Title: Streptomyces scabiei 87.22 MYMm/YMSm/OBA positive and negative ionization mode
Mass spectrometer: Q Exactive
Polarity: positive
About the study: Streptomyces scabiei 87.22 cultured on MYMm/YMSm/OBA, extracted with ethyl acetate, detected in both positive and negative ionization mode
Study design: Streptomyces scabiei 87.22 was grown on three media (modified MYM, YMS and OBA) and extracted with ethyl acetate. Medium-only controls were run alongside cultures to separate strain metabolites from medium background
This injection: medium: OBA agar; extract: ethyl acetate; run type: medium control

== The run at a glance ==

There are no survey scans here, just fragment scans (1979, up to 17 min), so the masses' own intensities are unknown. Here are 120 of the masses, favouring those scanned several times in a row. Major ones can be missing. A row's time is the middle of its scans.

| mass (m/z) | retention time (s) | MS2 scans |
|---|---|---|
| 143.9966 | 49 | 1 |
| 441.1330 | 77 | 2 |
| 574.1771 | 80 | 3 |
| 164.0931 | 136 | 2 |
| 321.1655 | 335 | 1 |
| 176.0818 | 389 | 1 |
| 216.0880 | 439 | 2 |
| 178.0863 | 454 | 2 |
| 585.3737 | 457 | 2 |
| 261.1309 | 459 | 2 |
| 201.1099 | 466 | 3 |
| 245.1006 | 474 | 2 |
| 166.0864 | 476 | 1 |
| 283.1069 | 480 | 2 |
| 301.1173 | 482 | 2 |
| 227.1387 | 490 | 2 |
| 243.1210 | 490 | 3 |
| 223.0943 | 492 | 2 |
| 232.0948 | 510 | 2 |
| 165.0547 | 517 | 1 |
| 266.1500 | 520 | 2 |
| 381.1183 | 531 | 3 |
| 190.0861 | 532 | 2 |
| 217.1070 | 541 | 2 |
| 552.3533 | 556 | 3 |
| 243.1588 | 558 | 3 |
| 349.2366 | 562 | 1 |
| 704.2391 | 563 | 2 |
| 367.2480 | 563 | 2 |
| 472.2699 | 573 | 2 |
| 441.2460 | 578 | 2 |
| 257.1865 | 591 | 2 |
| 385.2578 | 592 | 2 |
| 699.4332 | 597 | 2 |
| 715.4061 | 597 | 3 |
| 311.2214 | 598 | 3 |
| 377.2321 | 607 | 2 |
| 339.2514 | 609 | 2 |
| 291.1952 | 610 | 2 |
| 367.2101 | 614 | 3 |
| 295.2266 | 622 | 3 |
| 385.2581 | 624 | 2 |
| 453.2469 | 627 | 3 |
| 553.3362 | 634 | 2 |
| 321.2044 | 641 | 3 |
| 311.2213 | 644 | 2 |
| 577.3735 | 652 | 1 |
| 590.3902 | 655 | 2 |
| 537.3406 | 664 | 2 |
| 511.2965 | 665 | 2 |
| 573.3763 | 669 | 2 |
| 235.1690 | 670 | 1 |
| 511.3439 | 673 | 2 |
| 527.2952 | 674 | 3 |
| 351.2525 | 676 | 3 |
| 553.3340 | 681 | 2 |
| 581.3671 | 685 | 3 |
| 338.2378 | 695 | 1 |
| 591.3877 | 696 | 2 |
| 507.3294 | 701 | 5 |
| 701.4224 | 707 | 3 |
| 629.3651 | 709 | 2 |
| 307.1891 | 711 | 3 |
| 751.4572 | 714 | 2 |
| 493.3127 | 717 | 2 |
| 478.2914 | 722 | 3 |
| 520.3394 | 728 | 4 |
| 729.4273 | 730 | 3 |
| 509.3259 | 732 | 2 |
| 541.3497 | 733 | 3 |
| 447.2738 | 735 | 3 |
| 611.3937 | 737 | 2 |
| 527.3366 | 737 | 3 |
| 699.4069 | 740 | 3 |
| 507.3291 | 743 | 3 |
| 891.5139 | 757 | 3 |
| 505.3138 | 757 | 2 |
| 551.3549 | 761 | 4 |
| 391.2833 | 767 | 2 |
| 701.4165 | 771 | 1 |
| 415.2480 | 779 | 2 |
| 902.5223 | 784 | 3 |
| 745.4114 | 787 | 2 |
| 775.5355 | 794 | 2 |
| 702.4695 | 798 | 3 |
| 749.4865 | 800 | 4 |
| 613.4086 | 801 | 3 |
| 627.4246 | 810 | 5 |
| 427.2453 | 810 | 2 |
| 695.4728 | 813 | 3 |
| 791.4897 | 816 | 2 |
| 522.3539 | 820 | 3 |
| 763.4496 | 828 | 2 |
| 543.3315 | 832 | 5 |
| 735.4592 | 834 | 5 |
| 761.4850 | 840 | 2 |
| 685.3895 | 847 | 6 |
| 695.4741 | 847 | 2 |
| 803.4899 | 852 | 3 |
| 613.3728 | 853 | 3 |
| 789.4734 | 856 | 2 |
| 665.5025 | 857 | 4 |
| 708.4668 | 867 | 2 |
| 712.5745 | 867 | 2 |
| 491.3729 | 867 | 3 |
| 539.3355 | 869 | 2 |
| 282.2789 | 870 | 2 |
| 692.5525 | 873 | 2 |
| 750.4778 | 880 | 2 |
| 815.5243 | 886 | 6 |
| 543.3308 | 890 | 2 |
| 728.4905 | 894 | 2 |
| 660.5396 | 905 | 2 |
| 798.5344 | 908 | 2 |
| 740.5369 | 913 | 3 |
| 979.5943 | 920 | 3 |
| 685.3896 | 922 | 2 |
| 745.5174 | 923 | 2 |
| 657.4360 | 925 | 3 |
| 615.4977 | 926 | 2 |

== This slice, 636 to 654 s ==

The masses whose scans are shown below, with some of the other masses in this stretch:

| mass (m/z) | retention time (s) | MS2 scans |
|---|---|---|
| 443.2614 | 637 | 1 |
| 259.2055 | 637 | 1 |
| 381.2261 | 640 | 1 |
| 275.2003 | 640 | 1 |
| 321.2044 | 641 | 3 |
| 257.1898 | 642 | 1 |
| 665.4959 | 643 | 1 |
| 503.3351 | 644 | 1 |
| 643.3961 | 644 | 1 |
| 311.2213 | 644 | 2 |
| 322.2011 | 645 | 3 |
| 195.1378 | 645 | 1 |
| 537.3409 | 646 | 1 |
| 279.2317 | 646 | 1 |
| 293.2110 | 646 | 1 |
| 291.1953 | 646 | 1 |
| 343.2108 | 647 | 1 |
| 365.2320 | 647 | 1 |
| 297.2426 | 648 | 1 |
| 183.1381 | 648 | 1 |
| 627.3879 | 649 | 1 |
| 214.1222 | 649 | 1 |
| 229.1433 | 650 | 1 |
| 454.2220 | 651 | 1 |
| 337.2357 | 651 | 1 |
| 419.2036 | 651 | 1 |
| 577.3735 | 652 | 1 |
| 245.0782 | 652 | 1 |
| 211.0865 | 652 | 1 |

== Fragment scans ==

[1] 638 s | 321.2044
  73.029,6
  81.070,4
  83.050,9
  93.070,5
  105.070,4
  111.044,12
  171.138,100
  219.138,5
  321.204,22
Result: By mass alone: 171.138 C10H19O2+, 111.044 C6H7O2+, 83.050 C5H7O+, 73.029 C3H5O2+.

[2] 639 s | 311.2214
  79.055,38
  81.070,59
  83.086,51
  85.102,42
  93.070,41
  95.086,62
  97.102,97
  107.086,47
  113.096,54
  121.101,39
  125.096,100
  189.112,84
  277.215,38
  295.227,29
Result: The ion is C18H31O4+. (p = 0.99).
Fragment ions:
- 189.112 C9H17O4+ (C9H14 lost)
- 125.096 C8H13O+ (C10H18O3 lost)
- 121.101 C9H13+ (C9H18O4 lost)
- 113.096 C7H13O+ (C11H18O3 lost)
- 107.086 C8H11+
- 97.102 C7H13+
- 95.086 C7H11+
- 93.070 C7H9+
- 85.102 C6H13+
- 83.086 C6H11+
- 81.070 C6H9+
- 79.055 C6H7+

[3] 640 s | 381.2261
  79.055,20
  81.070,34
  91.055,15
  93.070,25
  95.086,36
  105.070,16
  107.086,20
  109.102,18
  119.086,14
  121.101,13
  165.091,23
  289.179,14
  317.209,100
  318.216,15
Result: Best ion formula, uncertain: C19H34NaO6+. A better scan would help confirm this. (p = 0.55).
Fragment ions:
- 317.209 C18H30NaO3+ (CH2O2 + H2O lost)
- 165.091 C10H13O2+
- 121.101 C9H13+
- 119.086 C9H11+
- 109.102 C8H13+
- 107.086 C8H11+
- 105.070 C8H9+
- 95.086 C7H11+
- 93.070 C7H9+
- 91.055 C7H7+
- 81.070 C6H9+
- 79.055 C6H7+

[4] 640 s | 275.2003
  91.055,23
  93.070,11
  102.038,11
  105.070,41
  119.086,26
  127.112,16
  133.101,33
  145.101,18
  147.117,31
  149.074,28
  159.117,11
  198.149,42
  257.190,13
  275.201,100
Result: The ion is C18H27O2+. (p = 1.00). Likely class: Fatty Acyls.
Fragment ions:
- 275.201 precursor
- 257.190 C18H25O+ (H2O lost)
- 159.117 C12H15+ (C6H12O2 lost)
- 147.117 C11H15+ (C7H12O2 lost)
- 145.101 C11H13+ (C7H14O2 lost)
- 133.101 C10H13+ (C8H14O2 lost)
- 127.112 C8H15O+ (C10H12O lost)
- 119.086 C9H11+ (C9H16O2 lost)
- 105.070 C8H9+ (C10H18O2 lost)
- 93.070 C7H9+ (C11H18O2 lost)
- 91.055 C7H7+ (C11H20O2 lost)

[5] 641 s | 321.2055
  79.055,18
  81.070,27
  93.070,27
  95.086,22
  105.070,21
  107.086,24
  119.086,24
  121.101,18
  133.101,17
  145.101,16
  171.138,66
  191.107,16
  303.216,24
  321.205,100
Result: The ion is best explained as C19H29O4+.
Fragment ions:
- 321.205 precursor
- 191.107 C12H15O2+ (C7H14O2 lost)
- 171.138 C10H19O2+ (C9H10O2 lost)
- 145.101 C11H13+ (C8H16O4 lost)
- 133.101 C10H13+ (C9H16O4 lost)
- 121.101 C9H13+
- 119.086 C9H11+
- 107.086 C8H11+
- 105.070 C8H9+
- 95.086 C7H11+
- 93.070 C7H9+
- 81.070 C6H9+
- 79.055 C6H7+

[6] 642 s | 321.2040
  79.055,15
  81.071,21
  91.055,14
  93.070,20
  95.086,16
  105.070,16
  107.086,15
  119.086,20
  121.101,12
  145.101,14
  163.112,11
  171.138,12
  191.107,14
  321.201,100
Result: By mass alone: 171.138 C10H19O2+, 121.101 C9H13+, 119.086 C9H11+, 107.086 C8H11+, 105.070 C8H9+, 95.086 C7H11+, 93.070 C7H9+, 91.055 C7H7+, 81.071 C6H9+, 79.055 C6H7+.

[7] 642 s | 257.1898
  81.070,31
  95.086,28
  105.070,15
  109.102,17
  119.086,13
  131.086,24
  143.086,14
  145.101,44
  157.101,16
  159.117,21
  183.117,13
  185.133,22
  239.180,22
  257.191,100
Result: The ion is C18H25O+. (p = 1.00).
Fragment ions:
- 257.191 precursor
- 239.180 C18H23+ (H2O lost)
- 185.133 C14H17+ (C4H8O lost)
- 183.117 C14H15+ (C4H10O lost)
- 159.117 C12H15+ (C6H10O lost)
- 157.101 C12H13+ (C6H12O lost)
- 145.101 C11H13+ (C7H12O lost)
- 143.086 C11H11+ (C7H14O lost)
- 131.086 C10H11+ (C8H14O lost)
- 119.086 C9H11+ (C9H14O lost)
- 109.102 C8H13+ (C10H12O lost)
- 105.070 C8H9+ (C10H16O lost)
- 95.086 C7H11+ (C11H14O lost)
- 81.070 C6H9+ (C12H16O lost)

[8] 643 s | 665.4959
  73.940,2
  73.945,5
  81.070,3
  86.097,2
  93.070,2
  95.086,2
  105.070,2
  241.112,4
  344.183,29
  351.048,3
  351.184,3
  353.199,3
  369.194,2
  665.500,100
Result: Best ion formula, uncertain: C37H70NaO8+. This spectrum alone may not be enough to confirm it. (p = 0.62).
Fragment ions:
- 665.500 precursor
- 344.183 C17H28O7+•
- 105.070 C8H9+
- 95.086 C7H11+
- 93.070 C7H9+
- 81.070 C6H9+

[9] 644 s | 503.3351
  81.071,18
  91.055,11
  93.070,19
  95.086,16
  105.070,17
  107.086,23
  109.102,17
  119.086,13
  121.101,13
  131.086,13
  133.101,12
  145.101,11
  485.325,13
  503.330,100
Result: Precursor loses H2O to 485.325. By mass alone: 145.101 C11H13+, 133.101 C10H13+, 131.086 C10H11+, 121.101 C9H13+, 119.086 C9H11+, 109.102 C8H13+, 107.086 C8H11+, 105.070 C8H9+, 95.086 C7H11+, 93.070 C7H9+, 91.055 C7H7+.

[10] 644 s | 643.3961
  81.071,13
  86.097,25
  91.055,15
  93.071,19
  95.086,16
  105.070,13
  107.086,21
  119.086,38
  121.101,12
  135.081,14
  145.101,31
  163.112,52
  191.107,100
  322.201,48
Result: The ion is C36H55N2O8+. (p = 0.97). Likely class: Carboxylic acids and derivatives.
Ranked candidates for C18H27NO4 [2M+H]+:
- 0.18 CFA-L-isoleucine, CCC1C=C(C(=O)NC(C(=O)O)C(C)CC)C2CCC(=O)C2C1
- 0.82 other
Fragment ions:
- 322.201 C18H28NO4+
- 191.107 C12H15O2+
- 163.112 C11H15O+
- 145.101 C11H13+
- 135.081 C9H11O+
- 121.101 C9H13+
- 119.086 C9H11+
- 107.086 C8H11+
- 105.070 C8H9+
- 95.086 C7H11+
- 93.071 C7H9+
- 91.055 C7H7+
- 86.097 C5H12N+
- 81.071 C6H9+

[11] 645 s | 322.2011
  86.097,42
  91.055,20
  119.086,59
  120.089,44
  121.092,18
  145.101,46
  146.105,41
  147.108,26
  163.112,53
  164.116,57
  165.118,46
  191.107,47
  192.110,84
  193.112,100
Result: The ion is C18H28NO4+. Much of the strong signal is not assigned to this ion.

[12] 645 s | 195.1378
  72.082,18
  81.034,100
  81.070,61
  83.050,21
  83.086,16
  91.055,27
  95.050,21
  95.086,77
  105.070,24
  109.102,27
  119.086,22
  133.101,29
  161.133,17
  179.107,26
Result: By mass alone: 161.133 C12H17+, 133.101 C10H13+, 119.086 C9H11+, 109.102 C8H13+, 105.070 C8H9+, 95.086 C7H11+, 95.050 C6H7O+, 91.055 C7H7+, 83.086 C6H11+, 83.050 C5H7O+, 81.070 C6H9+, 81.034 C5H5O+.

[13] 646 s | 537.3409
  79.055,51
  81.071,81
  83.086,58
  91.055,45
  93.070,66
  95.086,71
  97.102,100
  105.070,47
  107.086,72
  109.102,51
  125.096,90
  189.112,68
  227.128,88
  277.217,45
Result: The ion is C30H49O8+. (p = 0.93).
Fragment ions:
- 277.217 C18H29O2+
- 227.128 C12H19O4+
- 189.112 C9H17O4+
- 125.096 C8H13O+
- 109.102 C8H13+
- 107.086 C8H11+
- 105.070 C8H9+
- 97.102 C7H13+
- 95.086 C7H11+
- 93.070 C7H9+
- 91.055 C7H7+
- 83.086 C6H11+
- 81.071 C6H9+
- 79.055 C6H7+

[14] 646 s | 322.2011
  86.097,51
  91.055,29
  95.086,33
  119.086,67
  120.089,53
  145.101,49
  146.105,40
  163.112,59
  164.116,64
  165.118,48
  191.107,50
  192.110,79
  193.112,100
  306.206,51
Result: The ion is C18H28NO4+. (p = 0.93).
Fragment ions:
- 191.107 C12H15O2+ (C6H13NO2 lost)
- 163.112 C11H15O+ (C7H13NO3 lost)
- 145.101 C11H13+ (C7H15NO4 lost)
- 119.086 C9H11+
- 95.086 C7H11+
- 91.055 C7H7+
- 86.097 C5H12N+

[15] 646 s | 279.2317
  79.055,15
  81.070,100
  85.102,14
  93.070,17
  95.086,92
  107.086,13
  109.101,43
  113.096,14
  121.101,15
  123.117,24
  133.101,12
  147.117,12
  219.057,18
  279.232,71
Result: The ion is C18H31O2+. (p = 1.00).
Fragment ions:
- 279.232 precursor
- 147.117 C11H15+ (C7H16O2 lost)
- 133.101 C10H13+ (C8H18O2 lost)
- 123.117 C9H15+ (C9H16O2 lost)
- 121.101 C9H13+ (C9H18O2 lost)
- 113.096 C7H13O+ (C11H18O lost)
- 109.101 C8H13+ (C10H18O2 lost)
- 107.086 C8H11+ (C10H20O2 lost)
- 95.086 C7H11+ (C11H20O2 lost)
- 93.070 C7H9+ (C11H22O2 lost)
- 85.102 C6H13+ (C12H18O2 lost)
- 81.070 C6H9+ (C12H22O2 lost)
- 79.055 C6H7+

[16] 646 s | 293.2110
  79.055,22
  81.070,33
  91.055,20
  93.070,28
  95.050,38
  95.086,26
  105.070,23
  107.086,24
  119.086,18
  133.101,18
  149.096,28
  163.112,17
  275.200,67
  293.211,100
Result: C18H29O3+; most likely C18H28O3 as [M+H]+. No structure assigned. (p = 0.84).
Fragment ions:
- 293.211 precursor
- 275.200 C18H27O2+ (H2O lost)
- 163.112 C11H15O+ (C7H14O2 lost)
- 149.096 C10H13O+ (C8H16O2 lost)
- 133.101 C10H13+ (C8H16O3 lost)
- 119.086 C9H11+ (C9H18O3 lost)
- 107.086 C8H11+ (C10H18O3 lost)
- 105.070 C8H9+ (C10H20O3 lost)
- 95.086 C7H11+ (C11H18O3 lost)
- 95.050 C6H7O+ (C12H22O2 lost)
- 93.070 C7H9+
- 91.055 C7H7+
- 81.070 C6H9+
- 79.055 C6H7+

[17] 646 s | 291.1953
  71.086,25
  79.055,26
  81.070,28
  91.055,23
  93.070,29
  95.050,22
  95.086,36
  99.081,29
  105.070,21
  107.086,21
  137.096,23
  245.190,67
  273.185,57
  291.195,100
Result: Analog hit: FA 18:4+1O | CCC=CCC1C(=O)C=CC1CCCCCCCC(=O)O | [M+H-H2O]+ | delta +15.9949 | +O. Ion formula C18H27O3+. The scaffold is a hypothesis.
Fragment ions:
- 291.195 precursor
- 273.185 C18H25O2+ (H2O lost)
- 137.096 C9H13O+ (C9H14O2 lost)
- 107.086 C8H11+ (C10H16O3 lost)
- 105.070 C8H9+ (C10H18O3 lost)
- 95.086 C7H11+ (C11H16O3 lost)
- 95.050 C6H7O+ (C12H20O2 lost)
- 93.070 C7H9+ (C11H18O3 lost)
- 91.055 C7H7+
- 81.070 C6H9+
- 79.055 C6H7+

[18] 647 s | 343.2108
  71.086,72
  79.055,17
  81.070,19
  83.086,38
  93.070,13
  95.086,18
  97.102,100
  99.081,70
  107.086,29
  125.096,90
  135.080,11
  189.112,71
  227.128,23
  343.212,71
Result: By mass alone: 135.080 C9H11O+, 125.096 C8H13O+, 107.086 C8H11+, 99.081 C6H11O+, 97.102 C7H13+, 95.086 C7H11+, 93.070 C7H9+, 83.086 C6H11+, 81.070 C6H9+, 79.055 C6H7+.

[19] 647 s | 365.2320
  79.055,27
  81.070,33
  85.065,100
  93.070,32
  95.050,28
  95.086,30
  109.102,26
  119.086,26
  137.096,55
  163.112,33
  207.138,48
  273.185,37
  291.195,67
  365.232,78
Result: Tentative formulas, best first: C21H33O5+ 0.88. Under C21H33O5+: assigned product ions: 291.195 C18H27O3+, 273.185 C18H25O2+, 207.138 C13H19O2+, 163.112 C11H15O+, 137.096 C9H13O+, 119.086 C9H11+, 109.102 C8H13+, 95.086 C7H11+, 95.050 C6H7O+, 93.070 C7H9+, 85.065 C5H9O+, 81.070 C6H9+, 79.055 C6H7+. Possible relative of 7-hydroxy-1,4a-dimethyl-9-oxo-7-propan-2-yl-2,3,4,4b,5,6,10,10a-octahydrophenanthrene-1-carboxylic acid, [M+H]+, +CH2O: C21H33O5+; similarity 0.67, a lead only.

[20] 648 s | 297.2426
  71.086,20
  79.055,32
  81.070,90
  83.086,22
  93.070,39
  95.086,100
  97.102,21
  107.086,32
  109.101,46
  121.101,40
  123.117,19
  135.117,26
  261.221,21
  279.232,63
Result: The ion is C18H33O3+. (p = 1.00).
Fragment ions:
- 279.232 C18H31O2+ (H2O lost)
- 261.221 C18H29O+ (2 H2O lost)
- 135.117 C10H15+ (C8H18O3 lost)
- 123.117 C9H15+ (C9H18O3 lost)
- 121.101 C9H13+ (C9H20O3 lost)
- 109.101 C8H13+ (C10H20O3 lost)
- 107.086 C8H11+ (C10H22O3 lost)
- 97.102 C7H13+
- 95.086 C7H11+
- 93.070 C7H9+
- 83.086 C6H11+
- 81.070 C6H9+
- 79.055 C6H7+
- 71.086 C5H11+

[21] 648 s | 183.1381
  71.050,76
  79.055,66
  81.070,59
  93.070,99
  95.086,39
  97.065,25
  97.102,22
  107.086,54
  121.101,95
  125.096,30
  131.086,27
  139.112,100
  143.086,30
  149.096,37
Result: The ion is C11H19O2+. Possibly formed in the source. (p = 0.99).
Fragment ions:
- 149.096 C10H13O+
- 139.112 C9H15O+ (C2H4O lost)
- 131.086 C10H11+
- 125.096 C8H13O+ (C3H6O lost)
- 121.101 C9H13+ (C2H6O2 lost)
- 107.086 C8H11+ (C3H8O2 lost)
- 97.102 C7H13+ (C4H6O2 lost)
- 97.065 C6H9O+ (C5H10O lost)
- 95.086 C7H11+ (C4H8O2 lost)
- 93.070 C7H9+ (C4H10O2 lost)
- 81.070 C6H9+ (C5H10O2 lost)
- 79.055 C6H7+ (C5H12O2 lost)
- 71.050 C4H7O+ (C7H12O lost)

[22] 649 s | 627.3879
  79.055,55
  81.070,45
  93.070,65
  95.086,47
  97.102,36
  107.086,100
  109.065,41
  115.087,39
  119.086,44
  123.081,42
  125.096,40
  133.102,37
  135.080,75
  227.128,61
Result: By mass alone: 135.080 C9H11O+, 133.102 C10H13+, 125.096 C8H13O+, 123.081 C8H11O+, 119.086 C9H11+, 115.087 C5H11N2O+, 109.065 C7H9O+, 107.086 C8H11+, 97.102 C7H13+, 95.086 C7H11+, 93.070 C7H9+, 81.070 C6H9+, 79.055 C6H7+.

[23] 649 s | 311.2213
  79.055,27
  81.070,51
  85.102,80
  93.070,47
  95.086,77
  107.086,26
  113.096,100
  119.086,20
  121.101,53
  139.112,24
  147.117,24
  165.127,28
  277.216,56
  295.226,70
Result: The ion is C18H31O4+. A better scan would help confirm this. (p = 0.93).
Fragment ions:
- 165.127 C11H17O+ (C7H14O3 lost)
- 147.117 C11H15+ (C7H16O4 lost)
- 139.112 C9H15O+ (C9H16O3 lost)
- 121.101 C9H13+ (C9H18O4 lost)
- 119.086 C9H11+ (C9H20O4 lost)
- 113.096 C7H13O+ (C11H18O3 lost)
- 107.086 C8H11+
- 95.086 C7H11+
- 93.070 C7H9+
- 85.102 C6H13+
- 81.070 C6H9+
- 79.055 C6H7+

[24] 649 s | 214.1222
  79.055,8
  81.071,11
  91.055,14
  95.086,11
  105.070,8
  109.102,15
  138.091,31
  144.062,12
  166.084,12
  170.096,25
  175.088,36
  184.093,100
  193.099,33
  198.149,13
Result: By mass alone: 138.091 C8H12NO+, 109.102 C8H13+, 105.070 C8H9+, 95.086 C7H11+, 91.055 C7H7+, 79.055 C6H7+.

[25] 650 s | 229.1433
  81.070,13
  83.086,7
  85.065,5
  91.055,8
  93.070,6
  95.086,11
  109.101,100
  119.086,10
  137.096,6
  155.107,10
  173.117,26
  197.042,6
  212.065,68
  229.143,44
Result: C12H21O4+; most likely C12H20O4 as [M+H]+. No structure assigned. (p = 0.88).
Fragment ions:
- 229.143 precursor
- 173.117 C9H17O3+ (C3H4O lost)
- 155.107 C9H15O2+ (C3H6O2 lost)
- 137.096 C9H13O+ (C3H8O3 lost)
- 119.086 C9H11+
- 109.101 C8H13+ (C4H8O4 lost)
- 95.086 C7H11+ (C5H10O4 lost)
- 93.070 C7H9+ (C5H12O4 lost)
- 91.055 C7H7+
- 85.065 C5H9O+ (C7H12O3 lost)
- 83.086 C6H11+ (C6H10O4 lost)
- 81.070 C6H9+ (C6H12O4 lost)

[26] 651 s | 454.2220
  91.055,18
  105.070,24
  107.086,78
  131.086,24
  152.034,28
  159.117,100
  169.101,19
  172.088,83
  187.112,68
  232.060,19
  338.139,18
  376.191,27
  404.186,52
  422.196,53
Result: The ion is C26H32NO6+. (p = 0.94).
Fragment ions:
- 422.196 C25H28NO5+ (CH4O lost)
- 404.186 C25H26NO4+
- 376.191 C24H26NO3+ (C2H6O3 lost)
- 338.139 C20H20NO4+ (C6H12O2 lost)
- 232.060 C12H10NO4+
- 187.112 C13H15O+
- 172.088 C12H12O+•
- 169.101 C13H13+
- 159.117 C12H15+
- 152.034 C7H6NO3+
- 131.086 C10H11+
- 107.086 C8H11+
- 105.070 C8H9+
- 91.055 C7H7+

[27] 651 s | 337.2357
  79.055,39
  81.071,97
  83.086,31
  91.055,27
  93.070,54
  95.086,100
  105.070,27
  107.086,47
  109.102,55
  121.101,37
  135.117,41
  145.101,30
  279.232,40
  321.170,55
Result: The ion is C20H33O4+. (p = 1.00).
Fragment ions:
- 279.232 C18H31O2+ (C2H2O2 lost)
- 145.101 C11H13+ (C9H20O4 lost)
- 135.117 C10H15+
- 121.101 C9H13+
- 109.102 C8H13+
- 107.086 C8H11+
- 105.070 C8H9+
- 95.086 C7H11+
- 93.070 C7H9+
- 91.055 C7H7+
- 83.086 C6H11+
- 81.071 C6H9+
- 79.055 C6H7+

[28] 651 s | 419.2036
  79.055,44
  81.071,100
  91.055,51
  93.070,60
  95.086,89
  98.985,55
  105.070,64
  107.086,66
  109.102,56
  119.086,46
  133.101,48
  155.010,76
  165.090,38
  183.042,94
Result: Best ion formula, uncertain: C21H32NaO7+. (p = 0.83).
Fragment ions:
- 183.042 C10H8NaO2+
- 165.090 C10H13O2+
- 133.101 C10H13+
- 119.086 C9H11+
- 109.102 C8H13+
- 107.086 C8H11+
- 105.070 C8H9+
- 95.086 C7H11+
- 93.070 C7H9+
- 91.055 C7H7+
- 81.071 C6H9+
- 79.055 C6H7+

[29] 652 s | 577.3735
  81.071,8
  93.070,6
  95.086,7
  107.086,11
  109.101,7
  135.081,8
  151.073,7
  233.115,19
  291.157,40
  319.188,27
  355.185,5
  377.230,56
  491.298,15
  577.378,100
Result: By mass alone: 135.081 C9H11O+, 109.101 C8H13+, 107.086 C8H11+, 95.086 C7H11+, 93.070 C7H9+.

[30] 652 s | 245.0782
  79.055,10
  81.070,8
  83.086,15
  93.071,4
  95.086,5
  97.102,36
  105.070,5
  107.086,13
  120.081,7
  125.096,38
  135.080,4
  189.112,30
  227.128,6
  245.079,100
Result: By mass alone: 135.080 C9H11O+, 125.096 C8H13O+, 107.086 C8H11+, 105.070 C8H9+, 95.086 C7H11+, 93.071 C7H9+, 83.086 C6H11+, 81.070 C6H9+, 79.055 C6H7+.

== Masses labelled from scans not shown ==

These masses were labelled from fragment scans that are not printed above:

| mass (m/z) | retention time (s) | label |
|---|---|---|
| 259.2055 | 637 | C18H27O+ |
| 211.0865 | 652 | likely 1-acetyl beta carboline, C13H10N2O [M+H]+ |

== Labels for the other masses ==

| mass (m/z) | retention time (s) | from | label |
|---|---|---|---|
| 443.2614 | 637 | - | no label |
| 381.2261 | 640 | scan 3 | tentatively C19H34NaO6+ |
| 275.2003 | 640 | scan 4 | C18H27O2+ |
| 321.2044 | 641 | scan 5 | C19H29O4+ |
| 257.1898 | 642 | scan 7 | C18H25O+ |
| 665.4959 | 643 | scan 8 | tentatively C37H70NaO8+ |
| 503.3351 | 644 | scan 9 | no label |
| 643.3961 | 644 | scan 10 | C36H55N2O8+ |
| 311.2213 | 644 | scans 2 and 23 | C18H31O4+ |
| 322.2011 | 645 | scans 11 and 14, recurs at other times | probably C18H28NO4+ (the spectrum may be mixed) (perhaps background, or a peak's tail) |
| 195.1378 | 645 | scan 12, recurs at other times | no label (perhaps background, or a peak's tail) |
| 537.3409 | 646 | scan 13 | C30H49O8+ |
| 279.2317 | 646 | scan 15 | C18H31O2+ |
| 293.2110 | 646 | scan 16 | probably C18H28O3 [M+H]+ |
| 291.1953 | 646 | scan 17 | C18H27O3+ |
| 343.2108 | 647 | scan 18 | no label |
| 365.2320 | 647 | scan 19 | no label |
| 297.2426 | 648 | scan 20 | C18H33O3+ |
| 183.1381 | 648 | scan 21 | C11H19O2+ |
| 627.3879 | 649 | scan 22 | no label |
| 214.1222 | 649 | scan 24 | no label |
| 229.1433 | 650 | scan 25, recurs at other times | probably C12H20O4 [M+H]+ (perhaps background, or a peak's tail) |
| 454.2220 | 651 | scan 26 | C26H32NO6+ |
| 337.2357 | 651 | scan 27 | C20H33O4+ |
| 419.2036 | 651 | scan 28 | tentatively C21H32NaO7+ |
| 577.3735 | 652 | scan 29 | no label |
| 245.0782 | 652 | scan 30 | no label |